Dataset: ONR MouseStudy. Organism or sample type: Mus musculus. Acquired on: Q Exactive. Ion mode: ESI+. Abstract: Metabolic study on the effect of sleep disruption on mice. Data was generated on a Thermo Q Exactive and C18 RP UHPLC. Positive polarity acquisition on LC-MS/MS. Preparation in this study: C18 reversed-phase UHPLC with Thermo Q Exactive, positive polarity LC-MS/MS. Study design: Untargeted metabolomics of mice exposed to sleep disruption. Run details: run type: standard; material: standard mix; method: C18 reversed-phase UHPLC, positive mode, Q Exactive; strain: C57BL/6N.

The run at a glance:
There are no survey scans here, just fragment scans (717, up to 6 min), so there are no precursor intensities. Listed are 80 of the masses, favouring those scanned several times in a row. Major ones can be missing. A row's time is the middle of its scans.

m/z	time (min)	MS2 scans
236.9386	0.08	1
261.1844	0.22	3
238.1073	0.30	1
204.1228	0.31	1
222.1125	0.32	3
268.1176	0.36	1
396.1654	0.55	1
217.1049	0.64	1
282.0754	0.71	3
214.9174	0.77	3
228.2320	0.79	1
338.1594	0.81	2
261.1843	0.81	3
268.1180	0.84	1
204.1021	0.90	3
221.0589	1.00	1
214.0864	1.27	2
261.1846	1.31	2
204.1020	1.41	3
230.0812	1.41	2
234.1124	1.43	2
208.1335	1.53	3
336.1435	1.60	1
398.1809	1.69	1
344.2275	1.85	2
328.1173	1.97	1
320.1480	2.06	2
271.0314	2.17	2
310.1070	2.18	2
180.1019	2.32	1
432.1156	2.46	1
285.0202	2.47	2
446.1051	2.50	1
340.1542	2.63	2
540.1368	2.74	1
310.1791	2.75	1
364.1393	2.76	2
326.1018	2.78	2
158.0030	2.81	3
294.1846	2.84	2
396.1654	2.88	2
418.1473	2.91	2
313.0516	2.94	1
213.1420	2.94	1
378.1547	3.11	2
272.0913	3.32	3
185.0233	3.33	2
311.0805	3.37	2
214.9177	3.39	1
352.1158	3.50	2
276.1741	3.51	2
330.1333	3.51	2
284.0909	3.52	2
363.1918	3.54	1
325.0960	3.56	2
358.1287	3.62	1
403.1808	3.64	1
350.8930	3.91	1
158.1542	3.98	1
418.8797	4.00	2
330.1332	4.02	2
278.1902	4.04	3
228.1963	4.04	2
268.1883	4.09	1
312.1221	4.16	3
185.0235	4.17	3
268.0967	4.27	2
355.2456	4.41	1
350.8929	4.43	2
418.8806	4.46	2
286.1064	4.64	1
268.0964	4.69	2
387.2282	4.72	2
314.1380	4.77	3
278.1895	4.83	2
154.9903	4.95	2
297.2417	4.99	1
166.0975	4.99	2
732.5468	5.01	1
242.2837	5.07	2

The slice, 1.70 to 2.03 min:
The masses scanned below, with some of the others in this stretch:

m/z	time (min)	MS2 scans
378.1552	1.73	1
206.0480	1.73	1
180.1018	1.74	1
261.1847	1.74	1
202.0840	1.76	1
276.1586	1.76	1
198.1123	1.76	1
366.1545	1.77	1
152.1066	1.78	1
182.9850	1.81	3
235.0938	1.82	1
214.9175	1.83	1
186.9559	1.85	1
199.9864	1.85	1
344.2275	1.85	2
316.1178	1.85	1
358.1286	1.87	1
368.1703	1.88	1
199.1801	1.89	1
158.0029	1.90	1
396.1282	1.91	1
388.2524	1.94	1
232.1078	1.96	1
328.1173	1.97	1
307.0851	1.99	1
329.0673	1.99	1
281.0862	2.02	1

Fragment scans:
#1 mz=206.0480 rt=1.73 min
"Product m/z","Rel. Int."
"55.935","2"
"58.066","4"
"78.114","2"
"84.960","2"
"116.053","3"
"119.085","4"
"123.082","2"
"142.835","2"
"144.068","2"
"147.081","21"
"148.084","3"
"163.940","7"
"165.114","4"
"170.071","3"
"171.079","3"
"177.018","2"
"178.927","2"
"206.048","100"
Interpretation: Losses from the precursor: HCl to 170.071. Low-mass fragments fit 58.066 C3H8N+.

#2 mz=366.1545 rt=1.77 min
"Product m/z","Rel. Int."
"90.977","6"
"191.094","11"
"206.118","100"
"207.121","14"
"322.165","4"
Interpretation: Ion formula probably C18H24NO7+.
Peak formulas, by exact mass: 191.094: C11H13NO2+• | 206.118: C12H16NO2+ (loss of C6H8O5)

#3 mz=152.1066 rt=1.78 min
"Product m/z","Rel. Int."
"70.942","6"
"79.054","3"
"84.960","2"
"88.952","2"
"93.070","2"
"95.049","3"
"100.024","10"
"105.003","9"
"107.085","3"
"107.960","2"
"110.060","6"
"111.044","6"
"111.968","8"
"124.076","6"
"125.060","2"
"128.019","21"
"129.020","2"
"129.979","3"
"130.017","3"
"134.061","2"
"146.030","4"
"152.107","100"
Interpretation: Ion formula probably C9H14NO+. This scan alone may not settle the call.

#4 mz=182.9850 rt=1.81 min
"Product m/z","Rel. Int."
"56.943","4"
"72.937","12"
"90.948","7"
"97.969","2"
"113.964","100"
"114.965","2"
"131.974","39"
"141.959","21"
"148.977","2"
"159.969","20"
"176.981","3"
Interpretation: Likely inorganic or metal-containing ion.

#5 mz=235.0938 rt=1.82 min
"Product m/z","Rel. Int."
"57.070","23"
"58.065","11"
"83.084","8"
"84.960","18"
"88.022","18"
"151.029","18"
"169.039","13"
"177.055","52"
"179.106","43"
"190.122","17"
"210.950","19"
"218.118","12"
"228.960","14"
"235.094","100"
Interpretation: Ion formula probably C11H16NaO4+. This scan alone may not settle the call.

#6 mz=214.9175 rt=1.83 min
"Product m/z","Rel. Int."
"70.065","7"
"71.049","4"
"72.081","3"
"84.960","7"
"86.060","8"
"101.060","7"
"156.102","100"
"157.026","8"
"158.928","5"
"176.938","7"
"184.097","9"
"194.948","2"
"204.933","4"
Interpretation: Unknown.

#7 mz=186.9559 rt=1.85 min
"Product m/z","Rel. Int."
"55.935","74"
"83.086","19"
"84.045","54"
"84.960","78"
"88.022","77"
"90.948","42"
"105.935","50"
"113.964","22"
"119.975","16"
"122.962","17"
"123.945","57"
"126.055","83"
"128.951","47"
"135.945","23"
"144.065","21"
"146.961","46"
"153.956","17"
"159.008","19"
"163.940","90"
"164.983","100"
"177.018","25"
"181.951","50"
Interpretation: Likely inorganic or metal-containing ion.

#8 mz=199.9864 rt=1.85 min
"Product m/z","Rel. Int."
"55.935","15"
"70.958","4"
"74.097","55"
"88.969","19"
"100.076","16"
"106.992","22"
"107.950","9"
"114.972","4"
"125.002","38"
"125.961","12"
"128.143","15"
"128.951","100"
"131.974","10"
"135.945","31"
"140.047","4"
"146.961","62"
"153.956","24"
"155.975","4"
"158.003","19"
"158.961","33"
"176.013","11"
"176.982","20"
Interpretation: Likely inorganic or metal-containing ion.

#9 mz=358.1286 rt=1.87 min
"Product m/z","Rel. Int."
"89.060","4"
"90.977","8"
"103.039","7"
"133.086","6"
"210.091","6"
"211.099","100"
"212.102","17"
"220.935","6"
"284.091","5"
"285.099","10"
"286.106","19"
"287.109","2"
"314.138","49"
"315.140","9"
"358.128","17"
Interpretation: Ion formula probably C19H20NO6+. This ion alone may not settle the call.
Peak formulas, by exact mass: 103.039: C4H7O3+ | 133.086: C6H13O3+ | 210.091: C14H12NO+ (loss of C5H8O5) | 211.099: C14H13NO+• | 284.091: C16H14NO4+ (loss of C3H6O2) | 286.106: C16H16NO4+ (loss of C3H4O2) | 314.138: C18H20NO4+ (loss of CO2) | 358.128: C19H20NO6+ precursor

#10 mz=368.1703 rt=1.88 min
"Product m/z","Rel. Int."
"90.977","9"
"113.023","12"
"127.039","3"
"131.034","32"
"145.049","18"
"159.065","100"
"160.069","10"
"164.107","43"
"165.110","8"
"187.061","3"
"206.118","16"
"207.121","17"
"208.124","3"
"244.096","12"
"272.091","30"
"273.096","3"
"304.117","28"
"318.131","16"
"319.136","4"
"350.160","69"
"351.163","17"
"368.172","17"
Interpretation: Likely formula C18H25NO7 ([M+H]+, ion C18H26NO7+).
Peak formulas, by exact mass: 113.023: C5H5O3+ | 131.034: C5H7O4+ | 145.049: C6H9O4+ | 159.065: C7H11O4+ | 164.107: C10H14NO+ | 206.118: C12H16NO2+ (loss of C6H10O5) | 272.091: C15H14NO4+ | 304.117: C16H18NO5+ | 350.160: C18H24NO6+ (loss of H2O) | 368.172: C18H26NO7+ precursor

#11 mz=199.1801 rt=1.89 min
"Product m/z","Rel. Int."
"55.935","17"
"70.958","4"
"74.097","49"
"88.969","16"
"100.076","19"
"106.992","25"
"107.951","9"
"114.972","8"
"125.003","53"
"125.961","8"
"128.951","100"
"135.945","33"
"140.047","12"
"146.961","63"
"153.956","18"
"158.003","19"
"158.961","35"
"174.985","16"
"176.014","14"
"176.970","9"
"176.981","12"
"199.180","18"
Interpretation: Ion formula probably C11H23N2O+. This scan alone may not settle the call. Some main peaks are unassigned, so the spectrum may be mixed.

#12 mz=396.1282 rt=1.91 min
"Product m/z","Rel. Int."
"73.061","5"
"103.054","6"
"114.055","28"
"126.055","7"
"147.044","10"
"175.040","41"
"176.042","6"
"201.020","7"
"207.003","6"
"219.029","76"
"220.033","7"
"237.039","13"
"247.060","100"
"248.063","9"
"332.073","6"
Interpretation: Low-mass fragments fit 114.055 C5H8NO2+, 103.054 C8H7+.

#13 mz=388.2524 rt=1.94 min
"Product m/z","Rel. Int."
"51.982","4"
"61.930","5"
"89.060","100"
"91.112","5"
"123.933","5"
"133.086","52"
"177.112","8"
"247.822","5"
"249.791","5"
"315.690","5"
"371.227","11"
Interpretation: [M+NH4]+ of C16H34O9, probably Octaethylene glycol, OCCOCCOCCOCCOCCOCCOCCOCCO. Likely class: Organooxygen compounds.
Peak formulas, by exact mass: 89.060: C4H9O2+ | 133.086: C6H13O3+ | 177.112: C8H17O4+ | 371.227: C16H35O9+ (loss of NH3)
Structure candidates for C16H34O9 [M+NH4]+, most likely first: Octaethylene glycol, OCCOCCOCCOCCOCCOCCOCCOCCO, p=88% | something else, p=12%

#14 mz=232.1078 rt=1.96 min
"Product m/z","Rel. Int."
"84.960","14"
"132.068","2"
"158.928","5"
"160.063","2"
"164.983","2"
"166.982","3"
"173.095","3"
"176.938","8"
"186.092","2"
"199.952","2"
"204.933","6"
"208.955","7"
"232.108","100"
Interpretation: Likely inorganic or metal-containing ion. This scan alone may not settle the call.

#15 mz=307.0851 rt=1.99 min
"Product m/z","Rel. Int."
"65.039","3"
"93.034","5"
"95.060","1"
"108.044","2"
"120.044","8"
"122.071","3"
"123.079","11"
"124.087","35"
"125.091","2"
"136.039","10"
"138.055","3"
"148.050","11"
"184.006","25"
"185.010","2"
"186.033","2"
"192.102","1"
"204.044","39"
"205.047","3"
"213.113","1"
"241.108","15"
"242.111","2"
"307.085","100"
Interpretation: [M+H]+ of C13H14N4O3S, probably Cc1cc(C)nc(NS(=O)(=O)c2ccc(NC=O)cc2)n1. Likely class: Benzene and substituted derivatives.
Peak formulas, by exact mass: 65.039: C5H5+ | 93.034: C6H5O+ | 108.044: C6H6NO+ (loss of C7H9N3O2S) | 120.044: C7H6NO+ (loss of C6H9N3O2S) | 122.071: C6H8N3+ (loss of C7H7NO3S) | 123.079: C6H9N3+• | 124.087: C6H10N3+ (loss of C7H5NO3S) | 136.039: C7H6NO2+ (loss of C6H9N3OS) | 138.055: C7H8NO2+ (loss of C6H7N3OS) | 148.050: C7H6N3O+ (loss of C6H9NO2S) | 184.006: C7H6NO3S+ (loss of C6H9N3) | 204.044: C6H10N3O3S+ (loss of C7H5N) | 241.108: C13H13N4O+ (loss of H2O2S) | 307.085: C13H15N4O3S+ precursor
Structure candidates for C13H14N4O3S [M+H]+, most likely first: Cc1cc(C)nc(NS(=O)(=O)c2ccc(NC=O)cc2)n1, p=73% | something else, p=27%

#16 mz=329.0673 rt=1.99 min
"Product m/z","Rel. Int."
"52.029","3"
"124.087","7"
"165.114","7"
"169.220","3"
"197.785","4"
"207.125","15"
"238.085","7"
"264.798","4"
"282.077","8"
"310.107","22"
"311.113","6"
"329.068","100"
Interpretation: Appears at about the same time as scan 15, and together they fit one molecule, C13H14N4O3S, as [M+H]+ there and [M+Na]+ here. That would make the ion C13H14N4NaO3S+.

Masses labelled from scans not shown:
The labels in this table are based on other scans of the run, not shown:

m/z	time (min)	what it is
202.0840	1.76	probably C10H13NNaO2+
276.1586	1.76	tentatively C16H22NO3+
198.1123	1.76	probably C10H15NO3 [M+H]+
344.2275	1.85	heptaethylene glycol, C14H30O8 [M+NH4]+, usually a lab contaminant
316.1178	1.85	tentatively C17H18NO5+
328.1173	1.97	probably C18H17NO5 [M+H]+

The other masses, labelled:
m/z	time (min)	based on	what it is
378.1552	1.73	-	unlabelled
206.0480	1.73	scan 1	unlabelled
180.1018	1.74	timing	probably [M+H-H2O]+ of the molecule that gives 198.1123 (C10H15NO3)
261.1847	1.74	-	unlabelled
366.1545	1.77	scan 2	tentatively C18H24NO7+
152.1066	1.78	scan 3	tentatively C9H14NO+
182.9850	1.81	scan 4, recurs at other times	probably an inorganic or metal-containing ion (perhaps background, or a peak's tail)
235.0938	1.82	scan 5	tentatively C11H16NaO4+
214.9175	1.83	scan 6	unlabelled
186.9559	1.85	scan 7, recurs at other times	probably an inorganic or metal-containing ion (perhaps background, or a peak's tail)
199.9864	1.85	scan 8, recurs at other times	probably an inorganic or metal-containing ion (perhaps background, or a peak's tail)
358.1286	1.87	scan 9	tentatively C19H20NO6+
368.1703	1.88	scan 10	probably C18H25NO7 [M+H]+
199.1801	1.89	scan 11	tentatively C11H23N2O+ (the spectrum may be mixed)
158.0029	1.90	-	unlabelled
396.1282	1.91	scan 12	unlabelled
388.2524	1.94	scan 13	likely Octaethylene glycol, C16H34O9 [M+NH4]+, usually a lab contaminant
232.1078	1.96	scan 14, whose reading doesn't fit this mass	unlabelled
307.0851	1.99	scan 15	likely Cc1cc(C)nc(NS(=O)(=O)c2ccc(NC=O)cc2)n1, C13H14N4O3S [M+H]+
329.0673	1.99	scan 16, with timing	probably [M+Na]+ of the molecule that gives 307.0851 (likely Cc1cc(C)nc(NS(=O)(=O)c2ccc(NC=O)cc2)n1)
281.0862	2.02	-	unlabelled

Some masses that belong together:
- At 1.76 min, 2 masses probably come from one molecule, C10H15NO3: 198.1123 [M+H]+ and 180.1018 [M+H-H2O]+.
- At 1.99 min, 2 masses probably come from one molecule, likely Cc1cc(C)nc(NS(=O)(=O)c2ccc(NC=O)cc2)n1 (C13H14N4O3S): 307.0851 [M+H]+ and 329.0673 [M+Na]+.